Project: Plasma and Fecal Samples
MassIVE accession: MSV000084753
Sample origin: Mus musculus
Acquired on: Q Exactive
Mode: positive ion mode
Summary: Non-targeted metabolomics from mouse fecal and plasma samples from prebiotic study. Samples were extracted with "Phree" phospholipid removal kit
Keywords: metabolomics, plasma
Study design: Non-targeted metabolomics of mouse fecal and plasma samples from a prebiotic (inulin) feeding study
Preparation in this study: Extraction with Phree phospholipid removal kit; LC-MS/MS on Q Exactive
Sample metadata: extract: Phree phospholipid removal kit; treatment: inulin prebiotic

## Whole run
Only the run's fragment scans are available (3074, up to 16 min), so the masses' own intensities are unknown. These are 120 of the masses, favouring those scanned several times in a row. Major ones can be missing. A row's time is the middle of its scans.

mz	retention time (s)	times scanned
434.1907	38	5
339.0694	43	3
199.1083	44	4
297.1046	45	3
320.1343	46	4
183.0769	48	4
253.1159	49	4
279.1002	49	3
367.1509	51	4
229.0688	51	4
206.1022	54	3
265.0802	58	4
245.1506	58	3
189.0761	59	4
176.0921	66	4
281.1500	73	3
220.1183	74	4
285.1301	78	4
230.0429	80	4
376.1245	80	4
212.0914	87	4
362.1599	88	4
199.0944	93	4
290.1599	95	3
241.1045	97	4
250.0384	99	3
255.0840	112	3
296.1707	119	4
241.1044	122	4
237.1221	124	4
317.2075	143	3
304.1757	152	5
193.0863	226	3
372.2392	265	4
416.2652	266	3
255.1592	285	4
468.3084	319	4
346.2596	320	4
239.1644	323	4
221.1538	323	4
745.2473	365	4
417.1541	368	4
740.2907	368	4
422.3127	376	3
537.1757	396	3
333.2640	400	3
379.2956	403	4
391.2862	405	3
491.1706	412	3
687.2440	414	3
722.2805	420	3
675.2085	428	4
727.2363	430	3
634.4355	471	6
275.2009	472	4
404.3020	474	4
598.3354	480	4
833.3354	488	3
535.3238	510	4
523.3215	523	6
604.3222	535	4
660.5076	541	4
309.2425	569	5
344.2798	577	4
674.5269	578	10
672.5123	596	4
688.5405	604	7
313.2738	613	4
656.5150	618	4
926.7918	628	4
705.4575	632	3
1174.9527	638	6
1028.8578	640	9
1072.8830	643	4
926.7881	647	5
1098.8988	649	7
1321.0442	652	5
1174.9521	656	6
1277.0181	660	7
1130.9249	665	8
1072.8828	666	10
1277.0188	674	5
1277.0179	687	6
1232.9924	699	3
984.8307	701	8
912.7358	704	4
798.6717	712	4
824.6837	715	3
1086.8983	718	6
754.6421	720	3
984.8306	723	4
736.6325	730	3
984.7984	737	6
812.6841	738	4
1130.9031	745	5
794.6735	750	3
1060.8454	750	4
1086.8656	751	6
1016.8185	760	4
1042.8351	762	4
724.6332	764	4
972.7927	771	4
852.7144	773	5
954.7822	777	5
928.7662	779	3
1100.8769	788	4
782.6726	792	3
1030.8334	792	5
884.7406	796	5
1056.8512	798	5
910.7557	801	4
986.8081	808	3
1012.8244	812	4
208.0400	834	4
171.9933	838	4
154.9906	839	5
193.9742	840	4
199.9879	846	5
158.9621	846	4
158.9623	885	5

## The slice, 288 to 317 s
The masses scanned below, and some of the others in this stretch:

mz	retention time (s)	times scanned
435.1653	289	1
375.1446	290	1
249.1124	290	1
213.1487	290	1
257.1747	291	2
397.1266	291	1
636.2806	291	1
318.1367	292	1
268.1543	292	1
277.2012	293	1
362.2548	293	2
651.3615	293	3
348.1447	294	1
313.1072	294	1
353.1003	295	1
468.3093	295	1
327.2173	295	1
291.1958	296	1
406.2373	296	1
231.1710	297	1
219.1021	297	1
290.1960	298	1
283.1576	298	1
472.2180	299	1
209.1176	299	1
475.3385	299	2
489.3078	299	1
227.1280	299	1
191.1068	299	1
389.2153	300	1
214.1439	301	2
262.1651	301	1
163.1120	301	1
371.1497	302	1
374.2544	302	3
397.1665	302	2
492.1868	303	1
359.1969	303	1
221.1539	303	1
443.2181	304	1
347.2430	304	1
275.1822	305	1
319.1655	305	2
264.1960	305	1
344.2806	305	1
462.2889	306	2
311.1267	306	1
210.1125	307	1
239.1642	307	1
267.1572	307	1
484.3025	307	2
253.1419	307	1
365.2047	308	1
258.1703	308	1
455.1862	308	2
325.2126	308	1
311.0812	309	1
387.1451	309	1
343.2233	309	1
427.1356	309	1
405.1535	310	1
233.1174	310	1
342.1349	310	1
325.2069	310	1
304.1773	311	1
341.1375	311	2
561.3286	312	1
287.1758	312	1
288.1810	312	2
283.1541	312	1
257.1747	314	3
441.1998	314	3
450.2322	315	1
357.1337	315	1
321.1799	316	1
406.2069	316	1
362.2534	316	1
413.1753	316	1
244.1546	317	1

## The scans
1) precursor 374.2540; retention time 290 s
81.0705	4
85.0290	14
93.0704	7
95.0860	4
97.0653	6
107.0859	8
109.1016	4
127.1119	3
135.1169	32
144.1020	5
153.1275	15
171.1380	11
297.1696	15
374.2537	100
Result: CAR 12:1;O2, C19H35NO6, [M+H]+; acylcarnitine by its class-specific fragments. The places of the oxygens and of any double bond are not determined.
Peak formulas, by exact mass: 81.0705 C6H9+; 85.0290 C4H5O2+; 93.0704 C7H9+; 95.0860 C7H11+; 97.0653 C6H9O+; 107.0859 C8H11+; 109.1016 C8H13+; 127.1119 C8H15O+; 135.1169 C10H15+; 144.1020 C7H14NO2+; 153.1275 C10H17O+; 171.1380 C10H19O2+; 297.1696 C16H25O5+; 374.2537 C19H36NO6+ precursor

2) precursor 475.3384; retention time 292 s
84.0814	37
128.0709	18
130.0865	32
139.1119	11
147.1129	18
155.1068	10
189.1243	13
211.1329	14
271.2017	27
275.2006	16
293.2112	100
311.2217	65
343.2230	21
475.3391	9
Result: Best ion formula, uncertain: C24H47N2O7+. (p = 0.59).
Peak formulas, by exact mass: 84.0814 C5H10N+; 128.0709 C6H10NO2+; 130.0865 C6H12NO2+; 139.1119 C9H15O+; 147.1129 C6H15N2O2+; 155.1068 C9H15O2+; 189.1243 C8H17N2O3+; 211.1329 C12H19O3+; 271.2017 C14H27N2O3+; 311.2217 C18H31O4+; 343.2230 C17H31N2O5+; 475.3391 C24H47N2O7+ precursor

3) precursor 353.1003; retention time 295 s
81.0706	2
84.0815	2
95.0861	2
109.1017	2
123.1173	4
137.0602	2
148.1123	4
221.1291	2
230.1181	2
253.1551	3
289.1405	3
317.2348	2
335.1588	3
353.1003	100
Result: By mass alone: 148.1123 C10H14N+, 123.1173 C9H15+, 109.1017 C8H13+, 95.0861 C7H11+, 84.0815 C5H10N+, 81.0706 C6H9+. Often a marker: 84.0815 (lysine or pipecolate immonium); isomers are possible.

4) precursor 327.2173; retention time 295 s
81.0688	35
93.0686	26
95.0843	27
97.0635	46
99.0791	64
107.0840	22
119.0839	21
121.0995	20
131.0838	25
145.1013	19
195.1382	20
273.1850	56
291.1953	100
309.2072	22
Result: Composition C18H31O5+; not identified further. A better scan would help confirm this.

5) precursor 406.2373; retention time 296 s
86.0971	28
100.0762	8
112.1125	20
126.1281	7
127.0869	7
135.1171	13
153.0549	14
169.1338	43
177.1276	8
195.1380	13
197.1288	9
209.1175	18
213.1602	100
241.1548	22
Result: Formula candidates: C18H36N3O5S+ 0.49. By mass alone: 135.1171 C10H15+, 127.0869 C6H11N2O+, 126.1281 C8H16N+, 112.1125 C7H14N+, 100.0762 C5H10NO+, 86.0971 C5H12N+. Often a marker: 86.0971 (leucine or isoleucine immonium); isomers are possible.

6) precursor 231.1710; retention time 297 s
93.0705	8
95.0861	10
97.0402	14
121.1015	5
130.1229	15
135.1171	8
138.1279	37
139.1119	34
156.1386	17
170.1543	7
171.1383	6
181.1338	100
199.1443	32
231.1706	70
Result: Best ion formula, uncertain: C11H23N2O3+. Another ion of the same compound would help confirm this. (p = 0.52).
Peak formulas, by exact mass: 93.0705 C7H9+; 95.0861 C7H11+; 97.0402 C4H5N2O+; 121.1015 C9H13+; 130.1229 C7H16NO+; 135.1171 C10H15+; 138.1279 C9H16N+; 139.1119 C9H15O+; 156.1386 C9H18NO+; 170.1543 C10H20NO+; 171.1383 C10H19O2+; 181.1338 C10H17N2O+; 199.1443 C10H19N2O2+; 231.1706 C11H23N2O3+ precursor

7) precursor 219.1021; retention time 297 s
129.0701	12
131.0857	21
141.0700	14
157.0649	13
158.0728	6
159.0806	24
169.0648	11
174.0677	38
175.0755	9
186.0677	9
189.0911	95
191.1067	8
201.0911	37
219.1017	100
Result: Composition C13H15O3+; not identified further. (p = 1.00).
Peak formulas, by exact mass: 129.0701 C10H9+; 131.0857 C10H11+; 141.0700 C11H9+; 157.0649 C11H9O+; 159.0806 C11H11O+; 169.0648 C12H9O+; 174.0677 C11H10O2+•; 175.0755 C11H11O2+; 189.0911 C12H13O2+; 191.1067 C12H15O2+; 201.0911 C13H13O2+; 219.1017 C13H15O3+ precursor

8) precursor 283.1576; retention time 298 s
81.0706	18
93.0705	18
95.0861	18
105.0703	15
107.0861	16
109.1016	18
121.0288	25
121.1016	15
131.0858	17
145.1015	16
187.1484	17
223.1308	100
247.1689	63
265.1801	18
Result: By mass alone: 145.1015 C11H13+, 131.0858 C10H11+, 121.1016 C9H13+, 109.1016 C8H13+, 107.0861 C8H11+, 105.0703 C8H9+, 95.0861 C7H11+, 93.0705 C7H9+, 81.0706 C6H9+.

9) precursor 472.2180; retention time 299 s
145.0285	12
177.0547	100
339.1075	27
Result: Level 3: related to the [M+NH4]+ ion of Grandidentoside, O=C(C=Cc1ccc(O)c(O)c1)OC1C(OC2CCCCC2O)OC(CO)C(O)C1O, with +CH2 (+14.0157 Da). (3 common, 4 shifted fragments) So [M+NH4]+ of C22H30O10. Most simply one more CH2 (methylated form or homolog), position undetermined. The scaffold is a hypothesis.
Peak formulas, by exact mass: 145.0285 C9H5O2+; 177.0547 C10H9O3+; 339.1075 C16H19O8+

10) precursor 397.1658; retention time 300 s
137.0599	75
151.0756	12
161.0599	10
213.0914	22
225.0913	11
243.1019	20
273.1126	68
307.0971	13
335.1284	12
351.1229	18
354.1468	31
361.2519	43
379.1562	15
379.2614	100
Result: Composition C23H25O6+; not identified further. (p = 0.98).
Peak formulas, by exact mass: 137.0599 C8H9O2+; 151.0756 C9H11O2+; 161.0599 C10H9O2+; 213.0914 C14H13O2+; 225.0913 C15H13O2+; 243.1019 C15H15O3+; 273.1126 C16H17O4+; 307.0971 C19H15O4+; 335.1284 C21H19O4+; 351.1229 C21H19O5+; 354.1468 C21H22O5+•; 379.1562 C23H23O5+

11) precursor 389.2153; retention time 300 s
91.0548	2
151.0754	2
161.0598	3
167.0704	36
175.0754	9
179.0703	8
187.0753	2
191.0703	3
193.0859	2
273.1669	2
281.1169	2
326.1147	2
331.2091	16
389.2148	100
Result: Formula candidates: C23H33O3S+ 0.64. Assuming C23H33O3S+: fragment formulas: 331.2091 C21H31OS+, 273.1669 C18H25S+, 193.0859 C11H13O3+, 191.0703 C11H11O3+, 187.0753 C12H11O2+, 179.0703 C10H11O3+, 175.0754 C11H11O2+, 167.0704 C9H11O3+, 161.0598 C10H9O2+, 151.0754 C9H11O2+, 91.0548 C7H7+.

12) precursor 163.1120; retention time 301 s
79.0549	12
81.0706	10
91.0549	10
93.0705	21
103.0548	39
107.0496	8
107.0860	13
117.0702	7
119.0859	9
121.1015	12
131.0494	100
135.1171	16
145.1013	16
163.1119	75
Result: Composition C11H15O+; not identified further. (p = 1.00).
Peak formulas, by exact mass: 79.0549 C6H7+; 81.0706 C6H9+; 91.0549 C7H7+; 93.0705 C7H9+; 103.0548 C8H7+; 107.0496 C7H7O+; 107.0860 C8H11+; 117.0702 C9H9+; 119.0859 C9H11+; 121.1015 C9H13+; 135.1171 C10H15+; 145.1013 C11H13+; 163.1119 C11H15O+ precursor

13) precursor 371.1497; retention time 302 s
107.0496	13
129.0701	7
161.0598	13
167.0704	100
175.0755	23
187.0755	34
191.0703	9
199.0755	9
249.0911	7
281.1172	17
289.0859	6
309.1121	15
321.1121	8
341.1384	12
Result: Best ion formula, uncertain: C21H23O6+. (p = 0.88).
Peak formulas, by exact mass: 107.0496 C7H7O+; 129.0701 C10H9+; 161.0598 C10H9O2+; 167.0704 C9H11O3+; 175.0755 C11H11O2+; 187.0755 C12H11O2+; 191.0703 C11H11O3+; 199.0755 C13H11O2+; 249.0911 C17H13O2+; 281.1172 C18H17O3+; 289.0859 C19H13O3+; 309.1121 C19H17O4+; 321.1121 C20H17O4+; 341.1384 C20H21O5+

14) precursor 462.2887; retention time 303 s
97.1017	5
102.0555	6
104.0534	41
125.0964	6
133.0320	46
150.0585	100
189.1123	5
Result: Best ion formula, uncertain: C23H44NO6S+. (p = 0.72).
Peak formulas, by exact mass: 97.1017 C7H13+; 102.0555 C4H8NO2+; 104.0534 C4H10NS+; 125.0964 C8H13O+; 133.0320 C5H9O2S+; 150.0585 C5H12NO2S+; 189.1123 C9H17O4+

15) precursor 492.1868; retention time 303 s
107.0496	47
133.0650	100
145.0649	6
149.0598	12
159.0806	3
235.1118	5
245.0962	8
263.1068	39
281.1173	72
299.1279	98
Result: Tentatively Enterolactone 3''-glucuronide, O=C1OCC(Cc2cccc(OC3OC(C(=O)O)C(O)C(O)C3O)c2)C1Cc1cccc(O)c1 or a related isomer (C24H26O10, [M+NH4]+). (p = 0.52). Likely class: Lignan glycosides.
Ranked candidates for C24H26O10 [M+NH4]+: 26% Enterolactone 3''-glucuronide, O=C1OCC(Cc2cccc(OC3OC(C(=O)O)C(O)C(O)C3O)c2)C1Cc1cccc(O)c1; 24% Enterolactone 3'-glucuronide, O=C1OCC(Cc2cccc(O)c2)C1Cc1cccc(OC2OC(C(=O)O)C(O)C(O)C2O)c1; 50% none of these
Peak formulas, by exact mass: 107.0496 C7H7O+; 133.0650 C9H9O+; 145.0649 C10H9O+; 149.0598 C9H9O2+; 235.1118 C17H15O+; 245.0962 C18H13O+; 263.1068 C18H15O2+; 281.1173 C18H17O3+; 299.1279 C18H19O4+

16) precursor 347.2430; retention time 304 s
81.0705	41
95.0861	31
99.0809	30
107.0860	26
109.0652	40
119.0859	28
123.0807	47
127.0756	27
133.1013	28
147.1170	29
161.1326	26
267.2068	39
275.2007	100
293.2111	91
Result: Neutral losses: 3 H2O to 293.2111. By mass alone: 147.1170 C11H15+, 133.1013 C10H13+, 127.0756 C7H11O2+, 123.0807 C8H11O+, 119.0859 C9H11+, 109.0652 C7H9O+, 107.0860 C8H11+, 99.0809 C6H11O+, 95.0861 C7H11+, 81.0705 C6H9+.

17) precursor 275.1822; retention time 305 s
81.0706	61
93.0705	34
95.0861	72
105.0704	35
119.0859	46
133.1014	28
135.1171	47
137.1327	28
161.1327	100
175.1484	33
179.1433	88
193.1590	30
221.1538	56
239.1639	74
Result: By mass alone: 161.1327 C12H17+, 137.1327 C10H17+, 135.1171 C10H15+, 133.1014 C10H13+, 119.0859 C9H11+, 105.0704 C8H9+, 95.0861 C7H11+, 93.0705 C7H9+, 81.0706 C6H9+.

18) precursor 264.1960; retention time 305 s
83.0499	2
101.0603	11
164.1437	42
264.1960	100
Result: Composition C16H26NO2+; not identified further. (p = 0.99).
Peak formulas, by exact mass: 83.0499 C5H7O+; 101.0603 C5H9O2+; 164.1437 C11H18N+; 264.1960 C16H26NO2+ precursor

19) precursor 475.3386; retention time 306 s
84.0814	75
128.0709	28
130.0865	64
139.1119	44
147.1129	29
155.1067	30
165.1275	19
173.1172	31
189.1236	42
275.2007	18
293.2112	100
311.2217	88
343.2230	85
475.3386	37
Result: Best ion formula, uncertain: C24H47N2O7+. (p = 0.59).
Peak formulas, by exact mass: 84.0814 C5H10N+; 128.0709 C6H10NO2+; 130.0865 C6H12NO2+; 139.1119 C9H15O+; 147.1129 C6H15N2O2+; 155.1067 C9H15O2+; 165.1275 C11H17O+; 173.1172 C9H17O3+; 189.1236 C8H17N2O3+; 311.2217 C18H31O4+; 343.2230 C17H31N2O5+; 475.3386 C24H47N2O7+ precursor

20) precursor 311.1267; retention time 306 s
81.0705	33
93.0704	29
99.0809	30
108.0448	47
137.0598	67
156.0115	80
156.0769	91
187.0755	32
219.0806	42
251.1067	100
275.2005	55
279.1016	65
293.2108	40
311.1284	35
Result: Neutral losses: CH4O to 279.1016, C2H4O2 to 251.1067. By mass alone: 156.0769 C6H10N3O2+, 108.0448 C6H6NO+, 99.0809 C6H11O+, 93.0704 C7H9+, 81.0705 C6H9+.

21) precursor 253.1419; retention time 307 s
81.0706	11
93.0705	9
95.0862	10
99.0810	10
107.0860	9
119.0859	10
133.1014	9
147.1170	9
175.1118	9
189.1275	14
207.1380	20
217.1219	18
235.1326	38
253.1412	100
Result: Neutral losses: H2O to 235.1326, 2 H2O to 217.1219. By mass alone: 147.1170 C11H15+, 133.1014 C10H13+, 119.0859 C9H11+, 99.0810 C6H11O+, 95.0862 C7H11+, 81.0706 C6H9+.

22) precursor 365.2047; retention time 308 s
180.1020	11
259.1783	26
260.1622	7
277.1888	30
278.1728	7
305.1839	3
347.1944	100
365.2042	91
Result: Best ion formula, uncertain: C17H30N2NaO5+. (p = 0.72).
Peak formulas, by exact mass: 180.1020 C10H14NO2+; 259.1783 C14H24N2NaO+; 260.1622 C14H23NNaO2+; 277.1888 C14H26N2NaO2+; 278.1728 C14H25NNaO3+; 347.1944 C17H28N2NaO4+; 365.2042 C17H30N2NaO5+ precursor

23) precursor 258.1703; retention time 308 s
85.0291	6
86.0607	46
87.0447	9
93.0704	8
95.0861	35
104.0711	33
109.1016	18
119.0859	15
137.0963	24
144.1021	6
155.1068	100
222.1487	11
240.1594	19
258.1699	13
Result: C13H24NO4+; most likely C13H23NO4 as [M+H]+. No structure assigned. (p = 0.89).
Peak formulas, by exact mass: 85.0291 C4H5O2+; 86.0607 C4H8NO+; 87.0447 C4H7O2+; 93.0704 C7H9+; 95.0861 C7H11+; 104.0711 C4H10NO2+; 109.1016 C8H13+; 119.0859 C9H11+; 137.0963 C9H13O+; 144.1021 C7H14NO2+; 155.1068 C9H15O2+; 222.1487 C13H20NO2+; 240.1594 C13H22NO3+; 258.1699 C13H24NO4+ precursor

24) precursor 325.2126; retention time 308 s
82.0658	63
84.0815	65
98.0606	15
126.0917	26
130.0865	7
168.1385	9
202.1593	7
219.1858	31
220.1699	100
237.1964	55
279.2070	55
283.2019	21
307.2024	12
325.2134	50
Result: Composition C17H29N2O4+; not identified further. (p = 0.94). Likely class: Carboxylic acids and derivatives.
Peak formulas, by exact mass: 82.0658 C5H8N+; 84.0815 C5H10N+; 98.0606 C5H8NO+; 126.0917 C7H12NO+; 130.0865 C6H12NO2+; 168.1385 C10H18NO+; 202.1593 C14H20N+; 219.1858 C14H23N2+; 220.1699 C14H22NO+; 237.1964 C14H25N2O+; 279.2070 C16H27N2O2+; 283.2019 C15H27N2O3+; 307.2024 C17H27N2O3+; 325.2134 C17H29N2O4+ precursor

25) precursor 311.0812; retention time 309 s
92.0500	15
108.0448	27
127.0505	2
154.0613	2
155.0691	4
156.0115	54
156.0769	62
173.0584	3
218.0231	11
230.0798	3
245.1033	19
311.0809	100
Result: Level 2: Sulfadimethoxine | C12H14N4O4S | [M+H]+ | N(c1cc(OC)nc(OC)n1)S(=O)(=O)c1ccc(N)cc1. Belongs to Benzenoids / Benzene and substituted derivatives.
Peak formulas, by exact mass: 92.0500 C6H6N+; 108.0448 C6H6NO+; 127.0505 C5H7N2O2+; 154.0613 C6H8N3O2+; 156.0115 C6H6NO2S+; 156.0769 C6H10N3O2+; 218.0231 C6H8N3O4S+; 245.1033 C12H13N4O2+; 311.0809 C12H15N4O4S+ precursor

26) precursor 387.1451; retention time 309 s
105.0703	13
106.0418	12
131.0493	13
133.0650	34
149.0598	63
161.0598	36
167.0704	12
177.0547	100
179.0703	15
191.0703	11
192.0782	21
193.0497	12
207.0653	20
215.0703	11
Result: Composition C21H23O7+; not identified further. (p = 1.00).
Peak formulas, by exact mass: 105.0703 C8H9+; 106.0418 C7H6O+•; 131.0493 C9H7O+; 133.0650 C9H9O+; 149.0598 C9H9O2+; 161.0598 C10H9O2+; 167.0704 C9H11O3+; 177.0547 C10H9O3+; 179.0703 C10H11O3+; 191.0703 C11H11O3+; 192.0782 C11H12O3+•; 193.0497 C10H9O4+; 207.0653 C11H11O4+; 215.0703 C13H11O3+

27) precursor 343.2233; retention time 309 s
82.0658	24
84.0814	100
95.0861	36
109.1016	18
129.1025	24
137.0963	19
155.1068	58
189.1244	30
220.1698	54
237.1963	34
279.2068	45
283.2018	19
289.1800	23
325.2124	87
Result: Composition C17H31N2O5+; not identified further. (p = 1.00). Likely class: Carboxylic acids and derivatives.
Peak formulas, by exact mass: 82.0658 C5H8N+; 84.0814 C5H10N+; 95.0861 C7H11+; 109.1016 C8H13+; 129.1025 C6H13N2O+; 137.0963 C9H13O+; 155.1068 C9H15O2+; 189.1244 C8H17N2O3+; 220.1698 C14H22NO+; 237.1963 C14H25N2O+; 279.2068 C16H27N2O2+; 283.2018 C15H27N2O3+; 325.2124 C17H29N2O4+

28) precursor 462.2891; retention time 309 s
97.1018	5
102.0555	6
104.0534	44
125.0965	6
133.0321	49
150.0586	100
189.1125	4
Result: Best ion formula, uncertain: C23H44NO6S+. (p = 0.72).
Peak formulas, by exact mass: 97.1018 C7H13+; 102.0555 C4H8NO2+; 104.0534 C4H10NS+; 125.0965 C8H13O+; 133.0321 C5H9O2S+; 150.0586 C5H12NO2S+; 189.1125 C9H17O4+

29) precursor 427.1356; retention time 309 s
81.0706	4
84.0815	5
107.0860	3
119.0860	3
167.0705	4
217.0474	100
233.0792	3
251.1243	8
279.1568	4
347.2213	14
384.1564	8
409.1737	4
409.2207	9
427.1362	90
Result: C21H24NaO8+; most likely C21H24O8 as [M+Na]+. No structure assigned. Another ion of the same compound would help confirm this. (p = 0.86).
Peak formulas, by exact mass: 81.0706 C6H9+; 167.0705 C9H11O3+; 217.0474 C10H10NaO4+; 427.1362 C21H24NaO8+ precursor

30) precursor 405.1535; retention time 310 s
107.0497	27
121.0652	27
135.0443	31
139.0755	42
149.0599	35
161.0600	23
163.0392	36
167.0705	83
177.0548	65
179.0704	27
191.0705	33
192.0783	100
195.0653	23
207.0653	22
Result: Elutes with scan 29, and the two masses fit one molecule, C21H24O8, as [M+Na]+ there and [M+H]+ here. Tentatively Nitidanin, COc1cc(C2Oc3cc(C=CCO)cc(OC)c3OC2CO)cc(OC)c1O or a related isomer (C21H24O8, [M+H]+). (p = 0.50).
Ranked candidates for C21H24O8 [M+H]+: 40% Nitidanin, COc1cc(C2Oc3cc(C=CCO)cc(OC)c3OC2CO)cc(OC)c1O; 4% COc1cc(C=CC=O)ccc1OC(CO)C(O)c1cc(OC)c(O)c(OC)c1; 4% C=CC(O)c1cc(OC)c2c(c1)OC(c1cc(OC)c(O)c(OC)c1)C(CO)O2; 52% none of these
Peak formulas, by exact mass: 107.0497 C7H7O+; 121.0652 C8H9O+; 135.0443 C8H7O2+; 139.0755 C8H11O2+; 149.0599 C9H9O2+; 161.0600 C10H9O2+; 163.0392 C9H7O3+; 167.0705 C9H11O3+; 177.0548 C10H9O3+; 179.0704 C10H11O3+; 191.0705 C11H11O3+; 192.0783 C11H12O3+•; 195.0653 C10H11O4+; 207.0653 C11H11O4+

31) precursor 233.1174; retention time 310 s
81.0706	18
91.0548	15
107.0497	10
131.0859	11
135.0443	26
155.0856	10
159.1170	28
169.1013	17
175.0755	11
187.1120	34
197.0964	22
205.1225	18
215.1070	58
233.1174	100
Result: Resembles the [M+H]+ spectrum of parthenolide (C=C1C(=O)OC2C1CCC(C)=CCCC1(C)OC21, m/z 249.1485); the precursor differs by -CH4. (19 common, 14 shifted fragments) Ion C14H17O3+, neutral C14H16O3. Treat the relationship as a lead only.
Peak formulas, by exact mass: 81.0706 C6H9+; 91.0548 C7H7+; 107.0497 C7H7O+; 131.0859 C10H11+; 135.0443 C8H7O2+; 155.0856 C12H11+; 159.1170 C12H15+; 169.1013 C13H13+; 175.0755 C11H11O2+; 187.1120 C13H15O+; 197.0964 C14H13O+; 215.1070 C14H15O2+; 233.1174 C14H17O3+ precursor

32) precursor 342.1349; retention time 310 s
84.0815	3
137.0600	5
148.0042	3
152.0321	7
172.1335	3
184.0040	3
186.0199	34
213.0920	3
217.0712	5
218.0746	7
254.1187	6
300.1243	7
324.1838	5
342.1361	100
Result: Best ion formula, uncertain: C14H25NNaO5S+. (p = 0.54). Likely class: Carboxylic acids and derivatives.
Ranked candidates for C14H25NO5S [M+Na]+: 21% CCCCCC(O)C(CC=O)SCC(NC(C)=O)C(=O)O; 14% CCCCCC1OC(O)CC1SCC(NC(C)=O)C(=O)O; 65% none of these
Peak formulas, by exact mass: 84.0815 C5H10N+; 137.0600 C8H9O2+; 152.0321 C5H7NNaO3+; 172.1335 C9H18NO2+; 213.0920 C9H18NaO2S+; 254.1187 C11H21NNaO2S+; 300.1243 C12H23NNaO4S+; 342.1361 C14H25NNaO5S+ precursor

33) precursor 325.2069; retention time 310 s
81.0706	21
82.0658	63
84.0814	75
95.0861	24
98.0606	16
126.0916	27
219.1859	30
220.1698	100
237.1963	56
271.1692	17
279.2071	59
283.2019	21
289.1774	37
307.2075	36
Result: By mass alone: 126.0916 C7H12NO+, 98.0606 C5H8NO+, 95.0861 C7H11+, 84.0814 C5H10N+, 82.0658 C5H8N+, 81.0706 C6H9+. Often a marker: 84.0814 (lysine or pipecolate immonium); isomers are possible.

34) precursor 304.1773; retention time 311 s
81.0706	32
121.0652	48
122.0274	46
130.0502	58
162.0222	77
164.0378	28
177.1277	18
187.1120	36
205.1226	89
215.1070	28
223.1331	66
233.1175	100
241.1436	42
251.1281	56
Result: By mass alone: 130.0502 C5H8NO3+, 81.0706 C6H9+.

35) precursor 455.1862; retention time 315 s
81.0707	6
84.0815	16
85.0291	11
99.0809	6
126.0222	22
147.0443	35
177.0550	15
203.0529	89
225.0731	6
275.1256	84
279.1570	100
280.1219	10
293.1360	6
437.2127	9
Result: By mass alone: 99.0809 C6H11O+, 85.0291 C4H5O2+, 84.0815 C5H10N+, 81.0707 C6H9+. Often a marker: 84.0815 (lysine or pipecolate immonium); isomers are possible.

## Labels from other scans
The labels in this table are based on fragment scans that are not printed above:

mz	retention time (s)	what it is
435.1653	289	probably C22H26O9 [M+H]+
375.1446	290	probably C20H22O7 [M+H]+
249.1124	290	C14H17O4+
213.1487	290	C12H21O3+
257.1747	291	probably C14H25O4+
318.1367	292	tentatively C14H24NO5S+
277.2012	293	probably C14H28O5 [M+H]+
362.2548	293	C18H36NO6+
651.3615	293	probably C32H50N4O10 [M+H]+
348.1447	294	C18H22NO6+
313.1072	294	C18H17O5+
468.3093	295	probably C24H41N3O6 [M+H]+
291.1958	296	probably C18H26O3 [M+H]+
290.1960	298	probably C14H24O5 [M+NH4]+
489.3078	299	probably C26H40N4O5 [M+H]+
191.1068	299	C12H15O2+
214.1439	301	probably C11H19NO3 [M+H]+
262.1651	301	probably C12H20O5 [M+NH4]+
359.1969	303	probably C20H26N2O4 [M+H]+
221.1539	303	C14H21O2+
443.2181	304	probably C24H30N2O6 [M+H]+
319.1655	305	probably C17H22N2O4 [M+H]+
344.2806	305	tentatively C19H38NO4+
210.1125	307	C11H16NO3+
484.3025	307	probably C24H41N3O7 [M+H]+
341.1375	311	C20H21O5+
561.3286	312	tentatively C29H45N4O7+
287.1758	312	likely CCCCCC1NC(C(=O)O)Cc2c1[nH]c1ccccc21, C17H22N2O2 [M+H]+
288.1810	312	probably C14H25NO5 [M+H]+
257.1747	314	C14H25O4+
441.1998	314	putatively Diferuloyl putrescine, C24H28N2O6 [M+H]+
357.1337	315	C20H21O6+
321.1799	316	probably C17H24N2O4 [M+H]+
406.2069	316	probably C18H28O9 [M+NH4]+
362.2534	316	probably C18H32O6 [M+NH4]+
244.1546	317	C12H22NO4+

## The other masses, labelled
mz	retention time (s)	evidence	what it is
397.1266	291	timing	probably [M+Na]+ of the molecule that gives 375.1446 (C20H22O7)
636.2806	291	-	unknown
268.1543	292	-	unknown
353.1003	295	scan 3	unknown
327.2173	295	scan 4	probably C18H31O5+
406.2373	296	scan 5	unknown
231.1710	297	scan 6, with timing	probably [M+NH4]+ of the molecule that gives 214.1439 (C11H19NO3)
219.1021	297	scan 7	C13H15O3+
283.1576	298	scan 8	unknown
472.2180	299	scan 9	probably C22H30O10 [M+NH4]+
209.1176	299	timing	probably [M+H-2H2O]+ of the molecule that gives 262.1651 (C12H20O5)
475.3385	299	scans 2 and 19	tentatively C24H47N2O7+
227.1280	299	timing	probably [M+H-H2O]+ of the molecule that gives 262.1651 (C12H20O5)
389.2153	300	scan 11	unknown
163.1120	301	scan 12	C11H15O+
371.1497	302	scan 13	tentatively C21H23O6+
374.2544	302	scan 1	CAR 12:1;O2, C19H35NO6 [M+H]+
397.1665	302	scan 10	C23H25O6+
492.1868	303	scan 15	tentatively Enterolactone 3''-glucuronide or an isomer, C24H26O10 [M+NH4]+
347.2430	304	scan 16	unknown
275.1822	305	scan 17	unknown
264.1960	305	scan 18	C16H26NO2+
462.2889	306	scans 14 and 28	tentatively C23H44NO6S+
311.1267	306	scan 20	unknown
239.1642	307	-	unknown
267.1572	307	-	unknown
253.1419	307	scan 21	unknown
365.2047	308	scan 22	tentatively C17H30N2NaO5+
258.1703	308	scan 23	probably C13H23NO4 [M+H]+
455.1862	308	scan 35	unknown
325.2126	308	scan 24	C17H29N2O4+
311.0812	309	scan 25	putatively Sulfadimethoxine, C12H14N4O4S [M+H]+, often an added standard
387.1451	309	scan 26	C21H23O7+
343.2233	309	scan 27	C17H31N2O5+
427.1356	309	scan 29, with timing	probably [M+Na]+ of the molecule that gives 405.1535 (tentatively Nitidanin or an isomer)
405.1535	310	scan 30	tentatively Nitidanin or an isomer, C21H24O8 [M+H]+
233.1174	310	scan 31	probably C14H16O3 [M+H]+
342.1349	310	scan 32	tentatively C14H25NNaO5S+
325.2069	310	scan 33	unknown
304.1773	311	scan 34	unknown
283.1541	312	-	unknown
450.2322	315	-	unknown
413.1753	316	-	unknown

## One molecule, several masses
- At 290 s, 2 masses probably come from one molecule, C20H22O7: 375.1446 [M+H]+ and 397.1266 [M+Na]+.
- At 301 s, 2 masses probably come from one molecule, C11H19NO3: 214.1439 [M+H]+ and 231.1710 [M+NH4]+.
- At 301 s, 3 masses probably come from one molecule, C12H20O5: 262.1651 [M+NH4]+, 227.1280 [M+H-H2O]+ and 209.1176 [M+H-2H2O]+.
- At 310 s, 2 masses probably come from one molecule, tentatively Nitidanin or an isomer (C21H24O8): 405.1535 [M+H]+ and 427.1356 [M+Na]+.